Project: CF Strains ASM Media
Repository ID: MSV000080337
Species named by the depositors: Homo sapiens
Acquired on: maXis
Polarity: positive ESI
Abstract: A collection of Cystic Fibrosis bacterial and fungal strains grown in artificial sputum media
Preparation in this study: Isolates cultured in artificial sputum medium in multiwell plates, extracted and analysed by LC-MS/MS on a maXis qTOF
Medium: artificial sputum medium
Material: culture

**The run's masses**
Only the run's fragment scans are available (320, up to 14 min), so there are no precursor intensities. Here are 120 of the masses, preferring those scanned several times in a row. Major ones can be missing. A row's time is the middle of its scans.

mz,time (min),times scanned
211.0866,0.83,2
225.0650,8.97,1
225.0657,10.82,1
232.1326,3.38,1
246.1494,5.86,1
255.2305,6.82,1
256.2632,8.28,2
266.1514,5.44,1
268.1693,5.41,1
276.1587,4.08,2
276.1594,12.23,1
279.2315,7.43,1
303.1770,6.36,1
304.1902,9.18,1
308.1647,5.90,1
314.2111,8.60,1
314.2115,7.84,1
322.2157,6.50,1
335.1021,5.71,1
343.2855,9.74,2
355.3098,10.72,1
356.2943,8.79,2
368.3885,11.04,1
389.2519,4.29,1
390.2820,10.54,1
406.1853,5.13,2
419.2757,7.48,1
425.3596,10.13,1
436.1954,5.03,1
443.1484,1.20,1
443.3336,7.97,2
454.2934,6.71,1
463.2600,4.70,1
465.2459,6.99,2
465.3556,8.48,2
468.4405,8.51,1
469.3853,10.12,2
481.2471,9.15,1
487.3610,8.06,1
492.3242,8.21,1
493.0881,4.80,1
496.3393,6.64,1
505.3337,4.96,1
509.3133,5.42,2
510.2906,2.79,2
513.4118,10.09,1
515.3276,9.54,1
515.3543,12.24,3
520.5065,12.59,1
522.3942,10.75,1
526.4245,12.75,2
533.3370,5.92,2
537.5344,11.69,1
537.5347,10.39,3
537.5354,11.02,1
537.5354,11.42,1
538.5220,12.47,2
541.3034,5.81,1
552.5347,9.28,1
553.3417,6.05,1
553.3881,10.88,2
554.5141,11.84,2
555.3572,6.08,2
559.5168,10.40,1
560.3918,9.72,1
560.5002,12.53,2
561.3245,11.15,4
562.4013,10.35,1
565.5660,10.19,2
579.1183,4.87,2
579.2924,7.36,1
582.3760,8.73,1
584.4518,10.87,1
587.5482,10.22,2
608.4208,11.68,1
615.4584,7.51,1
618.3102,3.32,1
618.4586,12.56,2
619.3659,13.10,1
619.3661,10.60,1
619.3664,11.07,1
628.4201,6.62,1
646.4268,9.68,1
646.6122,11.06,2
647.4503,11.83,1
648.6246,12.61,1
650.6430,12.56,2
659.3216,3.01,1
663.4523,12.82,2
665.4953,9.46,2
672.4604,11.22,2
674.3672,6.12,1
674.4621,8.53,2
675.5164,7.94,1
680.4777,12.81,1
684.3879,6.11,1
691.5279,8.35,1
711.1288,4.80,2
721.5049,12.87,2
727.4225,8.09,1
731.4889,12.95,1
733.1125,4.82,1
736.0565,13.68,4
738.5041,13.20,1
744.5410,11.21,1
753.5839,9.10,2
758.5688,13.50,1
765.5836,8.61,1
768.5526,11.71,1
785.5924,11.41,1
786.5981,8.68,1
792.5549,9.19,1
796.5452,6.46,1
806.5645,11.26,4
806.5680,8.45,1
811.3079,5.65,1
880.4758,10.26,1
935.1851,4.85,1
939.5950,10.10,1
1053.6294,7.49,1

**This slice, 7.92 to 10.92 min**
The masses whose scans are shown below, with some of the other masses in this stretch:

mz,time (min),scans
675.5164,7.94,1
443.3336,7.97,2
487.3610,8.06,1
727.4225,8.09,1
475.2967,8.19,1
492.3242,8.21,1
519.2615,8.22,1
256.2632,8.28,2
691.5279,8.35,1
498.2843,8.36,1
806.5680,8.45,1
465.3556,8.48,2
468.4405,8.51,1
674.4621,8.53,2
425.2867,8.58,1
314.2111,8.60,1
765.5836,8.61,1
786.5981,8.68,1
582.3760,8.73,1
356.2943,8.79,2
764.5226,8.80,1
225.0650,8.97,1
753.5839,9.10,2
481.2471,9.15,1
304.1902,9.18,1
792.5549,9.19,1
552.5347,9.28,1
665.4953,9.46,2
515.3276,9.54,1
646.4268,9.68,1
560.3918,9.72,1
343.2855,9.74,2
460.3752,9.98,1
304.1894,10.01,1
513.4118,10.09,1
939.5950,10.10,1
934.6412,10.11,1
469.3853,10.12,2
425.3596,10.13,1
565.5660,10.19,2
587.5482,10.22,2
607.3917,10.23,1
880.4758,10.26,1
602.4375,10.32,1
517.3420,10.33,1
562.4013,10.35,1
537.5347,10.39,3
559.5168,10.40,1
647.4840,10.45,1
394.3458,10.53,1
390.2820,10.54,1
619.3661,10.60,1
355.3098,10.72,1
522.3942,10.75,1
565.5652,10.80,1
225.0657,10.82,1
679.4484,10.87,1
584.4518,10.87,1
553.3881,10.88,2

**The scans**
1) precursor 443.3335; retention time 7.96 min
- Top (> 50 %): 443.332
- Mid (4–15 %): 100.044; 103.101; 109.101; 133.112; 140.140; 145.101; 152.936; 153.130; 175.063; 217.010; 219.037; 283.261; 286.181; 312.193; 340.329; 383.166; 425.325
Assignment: Precursor loses H2O to 425.325. Low-mass fragments fit 145.101 C11H13+, 109.101 C8H13+. Formula: undetermined. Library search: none.

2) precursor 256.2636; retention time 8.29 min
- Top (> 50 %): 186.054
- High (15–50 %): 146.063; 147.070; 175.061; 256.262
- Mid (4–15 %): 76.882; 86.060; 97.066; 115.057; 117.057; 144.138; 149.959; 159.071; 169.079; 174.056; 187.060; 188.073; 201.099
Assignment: Ion formula probably C16H34NO+. This scan alone may not settle the call. Some main peaks are unassigned, so the spectrum may be mixed.

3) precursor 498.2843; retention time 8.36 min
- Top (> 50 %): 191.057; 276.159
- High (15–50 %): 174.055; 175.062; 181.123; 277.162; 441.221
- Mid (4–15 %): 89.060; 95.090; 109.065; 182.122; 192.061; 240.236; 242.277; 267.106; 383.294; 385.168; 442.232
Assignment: Low-mass fragments fit 89.060 C4H9O2+. Formula: undetermined. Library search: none.

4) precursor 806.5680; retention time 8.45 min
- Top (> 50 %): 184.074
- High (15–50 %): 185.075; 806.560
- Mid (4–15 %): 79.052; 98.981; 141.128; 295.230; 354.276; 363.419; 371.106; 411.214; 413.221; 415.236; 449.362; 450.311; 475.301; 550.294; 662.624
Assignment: Fragments are those of a phosphatidylcholine. Mass fits PC 38:6, C46H80NO8P, as [M+H]+. Sum composition; the individual chains are not resolved.

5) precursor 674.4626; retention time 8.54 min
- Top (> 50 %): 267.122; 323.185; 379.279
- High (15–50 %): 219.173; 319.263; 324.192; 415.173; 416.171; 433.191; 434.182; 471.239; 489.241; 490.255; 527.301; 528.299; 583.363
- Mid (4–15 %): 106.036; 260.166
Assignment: Ion formula probably C39H64NO8+. This ion alone may not settle the call. Confidence 0.69.

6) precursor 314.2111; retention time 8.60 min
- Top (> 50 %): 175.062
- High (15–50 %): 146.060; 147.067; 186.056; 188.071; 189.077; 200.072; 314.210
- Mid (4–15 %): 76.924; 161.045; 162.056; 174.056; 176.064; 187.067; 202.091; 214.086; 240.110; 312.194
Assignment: Ion C20H28NO2+, likely [M+H]+ of C20H27NO2; structure open. Confidence 0.97.
Candidates for C20H27NO2 [M+H]+, with the chance of each: 7% 1-hydroxy-2-[(Z)-undec-4-enyl]quinolin-4-one, CCCCCCC=CCCCc1cc(=O)c2ccccc2n1O; 7% CCCCCCCCCC=Cc1[nH]c2ccccc2c(=O)c1O (in silico); 3% CCCCCCCC=CCc1[nH]c2ccccc2c(=O)c1OC (in silico); 83% something else

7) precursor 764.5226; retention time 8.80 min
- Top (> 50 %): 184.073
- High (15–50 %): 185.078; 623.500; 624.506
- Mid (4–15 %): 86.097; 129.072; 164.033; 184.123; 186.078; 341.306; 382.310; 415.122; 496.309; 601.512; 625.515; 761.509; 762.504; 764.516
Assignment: Precursor loses C2H8NO4P to 623.500. Ion formula probably C43H75NO8P+. Confidence 0.83.

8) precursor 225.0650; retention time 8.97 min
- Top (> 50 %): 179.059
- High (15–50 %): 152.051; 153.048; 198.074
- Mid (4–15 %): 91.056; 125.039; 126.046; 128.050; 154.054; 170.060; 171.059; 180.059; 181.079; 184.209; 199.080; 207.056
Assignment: C13H8N2O2, [M+H]+: phenazine-1-carboxylic acid or an isomer (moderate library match). O=C(O)c1cccc2nc3ccccc3nc12

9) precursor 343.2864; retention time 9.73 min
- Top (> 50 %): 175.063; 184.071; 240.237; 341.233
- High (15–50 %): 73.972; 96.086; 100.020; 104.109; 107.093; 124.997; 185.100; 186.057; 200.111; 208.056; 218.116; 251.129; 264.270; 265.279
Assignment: Formula: undetermined. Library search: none.

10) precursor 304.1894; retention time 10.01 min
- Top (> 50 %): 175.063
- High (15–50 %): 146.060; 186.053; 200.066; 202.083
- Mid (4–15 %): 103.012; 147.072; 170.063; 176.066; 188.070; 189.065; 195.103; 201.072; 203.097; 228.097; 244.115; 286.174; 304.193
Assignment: Composition C18H26NO3+; not identified further. Confidence 0.92.

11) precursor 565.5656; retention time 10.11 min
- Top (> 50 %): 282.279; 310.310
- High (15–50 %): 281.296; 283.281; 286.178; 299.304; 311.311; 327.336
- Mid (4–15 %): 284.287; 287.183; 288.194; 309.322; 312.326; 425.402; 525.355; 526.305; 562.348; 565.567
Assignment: [M+H]+ of C36H72N2O2; a weak lead is N-[2-(hexadecanoylamino)ethyl]octadecanamide, CCCCCCCCCCCCCCCCCC(=O)NCCNC(=O)CCCCCCCCCCCCCCC or something close to it. Confidence 0.68.

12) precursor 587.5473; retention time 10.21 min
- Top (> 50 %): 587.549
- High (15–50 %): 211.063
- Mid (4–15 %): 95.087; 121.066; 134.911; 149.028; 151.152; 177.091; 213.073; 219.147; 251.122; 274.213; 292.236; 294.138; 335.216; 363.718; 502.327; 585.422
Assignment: Appears at about the same time as scan 11, and together they fit one molecule, C36H72N2O2, as [M+H]+ there and [M+Na]+ here. That would make the ion C36H72N2NaO2+.

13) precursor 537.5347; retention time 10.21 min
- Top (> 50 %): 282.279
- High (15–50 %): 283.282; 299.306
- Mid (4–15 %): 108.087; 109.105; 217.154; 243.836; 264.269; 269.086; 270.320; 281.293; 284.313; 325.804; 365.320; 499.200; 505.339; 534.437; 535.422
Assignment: Ion formula probably C34H69N2O2+. Confidence 0.60.
Candidates for C34H68N2O2 [M+H]+, with the chance of each: 38% N-[2-(hexadecanoylamino)ethyl]hexadecanamide, CCCCCCCCCCCCCCCC(=O)NCCNC(=O)CCCCCCCCCCCCCCC; 3% 2-hexyl-N-[2-(2-hexyldecanoylamino)ethyl]decanamide, CCCCCCCCC(CCCCCC)C(=O)NCCNC(=O)C(CCCCCC)CCCCCCCC; 59% something else

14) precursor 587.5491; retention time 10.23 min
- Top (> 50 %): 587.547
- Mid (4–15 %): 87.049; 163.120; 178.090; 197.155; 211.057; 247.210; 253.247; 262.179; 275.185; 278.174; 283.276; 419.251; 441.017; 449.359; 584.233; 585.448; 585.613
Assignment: Appears at about the same time as scan 11, and together they fit one molecule, C36H72N2O2, as [M+H]+ there and [M+Na]+ here. The ion is then C36H72N2NaO2+.

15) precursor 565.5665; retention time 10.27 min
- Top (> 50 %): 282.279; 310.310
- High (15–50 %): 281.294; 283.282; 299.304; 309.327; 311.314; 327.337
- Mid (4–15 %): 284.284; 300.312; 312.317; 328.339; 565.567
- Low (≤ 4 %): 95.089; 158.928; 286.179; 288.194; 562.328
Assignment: Likely N-[2-(hexadecanoylamino)ethyl]octadecanamide, CCCCCCCCCCCCCCCCCC(=O)NCCNC(=O)CCCCCCCCCCCCCCC or a close isomer (C36H72N2O2, [M+H]+). Confidence 0.72.

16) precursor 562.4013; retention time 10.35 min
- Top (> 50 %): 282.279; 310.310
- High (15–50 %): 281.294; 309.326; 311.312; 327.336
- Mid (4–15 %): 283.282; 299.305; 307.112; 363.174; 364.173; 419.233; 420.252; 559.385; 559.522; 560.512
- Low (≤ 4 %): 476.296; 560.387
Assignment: Ion formula probably C33H57NO4P+. Confidence 0.52.
Candidates for C33H53O4P [M+NH4]+, with the chance of each: 12% bis(2,4-ditert-butylphenyl) pentyl phosphate, CCCCCOP(=O)(Oc1ccc(C(C)(C)C)cc1C(C)(C)C)Oc1ccc(C(C)(C)C)cc1C(C)(C)C; 88% something else

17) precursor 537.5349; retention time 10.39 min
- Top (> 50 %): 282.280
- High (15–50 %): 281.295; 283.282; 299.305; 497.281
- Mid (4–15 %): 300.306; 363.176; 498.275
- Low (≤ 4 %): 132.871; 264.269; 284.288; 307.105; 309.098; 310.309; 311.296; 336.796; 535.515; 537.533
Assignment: [M+H]+ of C34H68N2O2; a weak lead is N-[2-(hexadecanoylamino)ethyl]hexadecanamide, CCCCCCCCCCCCCCCC(=O)NCCNC(=O)CCCCCCCCCCCCCCC or something close to it. This scan alone may not settle the call. Confidence 0.56.

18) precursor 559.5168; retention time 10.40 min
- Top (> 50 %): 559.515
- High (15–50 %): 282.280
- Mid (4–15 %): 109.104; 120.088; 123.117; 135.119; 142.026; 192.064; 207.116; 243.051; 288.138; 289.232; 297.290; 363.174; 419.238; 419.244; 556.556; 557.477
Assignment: Comes out with scan 17, and together they fit one molecule, C34H68N2O2, as [M+H]+ there and [M+Na]+ here. That would make the ion C34H68N2NaO2+.

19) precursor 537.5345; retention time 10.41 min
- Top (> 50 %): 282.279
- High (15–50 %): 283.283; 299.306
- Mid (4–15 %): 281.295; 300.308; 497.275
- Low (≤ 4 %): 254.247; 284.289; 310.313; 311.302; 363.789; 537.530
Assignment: [M+H]+ of C34H68N2O2; a weak lead is N-[2-(hexadecanoylamino)ethyl]hexadecanamide, CCCCCCCCCCCCCCCC(=O)NCCNC(=O)CCCCCCCCCCCCCCC or something close to it. Confidence 0.65. Likely class: Fatty Acyls.

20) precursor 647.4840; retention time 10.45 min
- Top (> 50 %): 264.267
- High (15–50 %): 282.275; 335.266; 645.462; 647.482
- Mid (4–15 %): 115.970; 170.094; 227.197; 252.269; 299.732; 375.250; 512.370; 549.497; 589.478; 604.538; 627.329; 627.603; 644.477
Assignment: Formula: undetermined. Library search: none.

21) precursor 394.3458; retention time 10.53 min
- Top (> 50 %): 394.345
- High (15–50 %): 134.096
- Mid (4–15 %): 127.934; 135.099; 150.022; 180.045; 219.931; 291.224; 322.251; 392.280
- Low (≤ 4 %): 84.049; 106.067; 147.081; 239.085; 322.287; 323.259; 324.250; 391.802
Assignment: [M+H]+ of C28H43N; a weak lead is DODPA, CC(C)(C)CC(C)(C)c1ccc(Nc2ccc(C(C)(C)CC(C)(C)C)cc2)cc1 or something close to it. Confidence 0.68. Likely class: Benzene and substituted derivatives.
Candidates for C28H43N [M+H]+, with the chance of each: 43% DODPA, CC(C)(C)CC(C)(C)c1ccc(Nc2ccc(C(C)(C)CC(C)(C)C)cc2)cc1; 7% CCC(C)CC(C)(C)c1ccc(Nc2ccc(C(C)(C)CC(C)(C)C)cc2)cc1; 50% something else

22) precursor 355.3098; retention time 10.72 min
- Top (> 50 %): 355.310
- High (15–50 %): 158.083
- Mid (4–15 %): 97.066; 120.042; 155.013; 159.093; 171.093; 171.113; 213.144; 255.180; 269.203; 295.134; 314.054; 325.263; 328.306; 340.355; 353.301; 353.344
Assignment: Ion formula probably C24H39N2+.

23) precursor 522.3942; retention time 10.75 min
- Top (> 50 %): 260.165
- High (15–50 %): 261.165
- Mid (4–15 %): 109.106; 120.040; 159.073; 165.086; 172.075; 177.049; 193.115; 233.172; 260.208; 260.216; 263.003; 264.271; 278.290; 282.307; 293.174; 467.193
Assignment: Ion formula probably C34H52NO3+. Confidence 0.56.

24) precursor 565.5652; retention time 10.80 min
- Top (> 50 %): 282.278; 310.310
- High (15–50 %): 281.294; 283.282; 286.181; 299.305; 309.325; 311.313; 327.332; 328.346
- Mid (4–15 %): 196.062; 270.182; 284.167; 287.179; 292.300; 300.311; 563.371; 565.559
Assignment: [M+H]+ of C36H72N2O2; a weak lead is N-[2-(hexadecanoylamino)ethyl]octadecanamide, CCCCCCCCCCCCCCCCCC(=O)NCCNC(=O)CCCCCCCCCCCCCCC or something close to it. Confidence 0.70.

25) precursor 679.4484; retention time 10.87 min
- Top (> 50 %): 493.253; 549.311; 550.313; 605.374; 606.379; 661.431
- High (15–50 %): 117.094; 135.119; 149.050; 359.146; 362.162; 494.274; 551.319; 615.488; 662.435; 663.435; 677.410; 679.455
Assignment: Formula: undetermined. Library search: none.

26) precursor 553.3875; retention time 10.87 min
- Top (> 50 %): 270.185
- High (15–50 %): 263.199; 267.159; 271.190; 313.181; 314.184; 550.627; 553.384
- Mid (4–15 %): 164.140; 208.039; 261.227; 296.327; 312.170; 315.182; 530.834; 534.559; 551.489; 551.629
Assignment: Ion formula probably C33H54NaO5+. This scan alone may not settle the call.

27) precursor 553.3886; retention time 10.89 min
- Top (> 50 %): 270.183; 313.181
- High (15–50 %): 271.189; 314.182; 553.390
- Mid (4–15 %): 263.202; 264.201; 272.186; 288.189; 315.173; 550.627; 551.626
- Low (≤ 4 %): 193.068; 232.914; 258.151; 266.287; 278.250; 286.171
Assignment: [M+Na]+ of C33H54O5; a weak lead is vitamin e succinate, Cc1c(C)c2c(c(C)c1OC(=O)CCC(=O)O)CCC(C)(CCCC(C)CCCC(C)CCCC(C)C)O2 or something close to it. This scan alone may not settle the call. Confidence 0.58.

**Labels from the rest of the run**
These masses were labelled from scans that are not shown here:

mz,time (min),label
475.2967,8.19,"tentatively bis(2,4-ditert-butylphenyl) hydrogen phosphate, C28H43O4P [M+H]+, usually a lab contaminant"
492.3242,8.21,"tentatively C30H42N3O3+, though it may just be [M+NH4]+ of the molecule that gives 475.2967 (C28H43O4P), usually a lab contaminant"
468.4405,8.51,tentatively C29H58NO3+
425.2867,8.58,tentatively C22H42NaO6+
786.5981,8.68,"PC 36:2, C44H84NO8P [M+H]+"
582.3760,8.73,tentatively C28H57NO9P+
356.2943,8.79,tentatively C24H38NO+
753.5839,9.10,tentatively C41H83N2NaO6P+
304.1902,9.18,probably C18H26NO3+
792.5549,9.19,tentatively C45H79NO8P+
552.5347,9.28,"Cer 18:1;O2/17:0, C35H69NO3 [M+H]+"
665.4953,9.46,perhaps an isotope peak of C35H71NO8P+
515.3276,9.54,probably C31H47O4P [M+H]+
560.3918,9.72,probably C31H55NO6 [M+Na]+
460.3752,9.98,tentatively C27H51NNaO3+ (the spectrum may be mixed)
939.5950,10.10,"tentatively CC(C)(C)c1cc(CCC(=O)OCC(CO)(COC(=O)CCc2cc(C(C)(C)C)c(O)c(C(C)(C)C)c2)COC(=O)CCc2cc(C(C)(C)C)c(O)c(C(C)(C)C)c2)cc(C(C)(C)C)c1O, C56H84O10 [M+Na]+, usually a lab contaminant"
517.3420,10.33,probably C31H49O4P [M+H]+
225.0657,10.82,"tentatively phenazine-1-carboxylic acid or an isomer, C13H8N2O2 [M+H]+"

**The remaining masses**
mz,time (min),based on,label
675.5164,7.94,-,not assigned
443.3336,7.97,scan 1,not assigned
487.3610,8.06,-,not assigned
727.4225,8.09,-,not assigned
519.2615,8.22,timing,"probably [M+2Na-H]+ of the molecule that gives 475.2967 (C28H43O4P), usually a lab contaminant"
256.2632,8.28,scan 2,tentatively C16H34NO+ (the spectrum may be mixed)
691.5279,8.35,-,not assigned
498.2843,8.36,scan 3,not assigned
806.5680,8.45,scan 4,"PC 38:6, C46H80NO8P [M+H]+"
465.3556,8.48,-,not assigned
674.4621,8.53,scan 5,tentatively C39H64NO8+
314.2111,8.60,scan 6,probably C20H27NO2 [M+H]+
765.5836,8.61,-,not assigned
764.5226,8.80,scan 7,tentatively C43H75NO8P+
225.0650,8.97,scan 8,"tentatively phenazine-1-carboxylic acid or an isomer, C13H8N2O2 [M+H]+"
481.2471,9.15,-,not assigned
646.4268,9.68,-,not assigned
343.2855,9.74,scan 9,not assigned
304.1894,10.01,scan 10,C18H26NO3+
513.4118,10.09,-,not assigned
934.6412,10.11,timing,"probably [M+NH4]+ of the molecule that gives 939.5950 (C56H84O10), usually a lab contaminant"
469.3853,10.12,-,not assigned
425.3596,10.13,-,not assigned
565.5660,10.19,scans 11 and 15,"likely N-[2-(hexadecanoylamino)ethyl]octadecanamide or an isomer, C36H72N2O2 [M+H]+, usually a lab contaminant"
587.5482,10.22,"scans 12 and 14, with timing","probably [M+Na]+ of the molecule that gives 565.5660 (likely N-[2-(hexadecanoylamino)ethyl]octadecanamide or an isomer), usually a lab contaminant"
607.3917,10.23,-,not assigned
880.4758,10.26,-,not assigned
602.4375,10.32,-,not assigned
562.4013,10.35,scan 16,tentatively C33H57NO4P+
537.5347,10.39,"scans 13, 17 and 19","tentatively N-[2-(hexadecanoylamino)ethyl]hexadecanamide or an isomer, C34H68N2O2 [M+H]+, usually a lab contaminant"
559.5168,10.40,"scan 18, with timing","probably [M+Na]+ of the molecule that gives 537.5347 (tentatively N-[2-(hexadecanoylamino)ethyl]hexadecanamide or an isomer), usually a lab contaminant"
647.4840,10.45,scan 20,not assigned
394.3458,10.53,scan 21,"tentatively DODPA or an isomer, C28H43N [M+H]+, usually a lab contaminant"
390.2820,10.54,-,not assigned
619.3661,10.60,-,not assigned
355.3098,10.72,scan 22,tentatively C24H39N2+
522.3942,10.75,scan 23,tentatively C34H52NO3+
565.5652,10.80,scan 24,"tentatively N-[2-(hexadecanoylamino)ethyl]octadecanamide or an isomer, C36H72N2O2 [M+H]+, usually a lab contaminant"
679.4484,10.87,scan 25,not assigned
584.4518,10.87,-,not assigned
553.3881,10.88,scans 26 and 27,"tentatively vitamin e succinate or an isomer, C33H54O5 [M+Na]+"

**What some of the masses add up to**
- At 8.19 min, 2 masses probably come from one molecule, tentatively bis(2,4-ditert-butylphenyl) hydrogen phosphate (C28H43O4P), usually a lab contaminant: 475.2967 [M+H]+ and 519.2615 [M+2Na-H]+.
- At 10.10 min, 2 masses probably come from one molecule, tentatively CC(C)(C)c1cc(CCC(=O)OCC(CO)(COC(=O)CCc2cc(C(C)(C)C)c(O)c(C(C)(C)C)c2)COC(=O)CCc2cc(C(C)(C)C)c(O)c(C(C)(C)C)c2)cc(C(C)(C)C)c1O (C56H84O10), usually a lab contaminant: 939.5950 [M+Na]+ and 934.6412 [M+NH4]+.
- At 10.19 min, 2 masses probably come from one molecule, likely N-[2-(hexadecanoylamino)ethyl]octadecanamide or an isomer (C36H72N2O2), usually a lab contaminant: 565.5660 [M+H]+ and 587.5482 [M+Na]+.
- At 10.39 min, 2 masses probably come from one molecule, tentatively N-[2-(hexadecanoylamino)ethyl]hexadecanamide or an isomer (C34H68N2O2), usually a lab contaminant: 537.5347 [M+H]+ and 559.5168 [M+Na]+.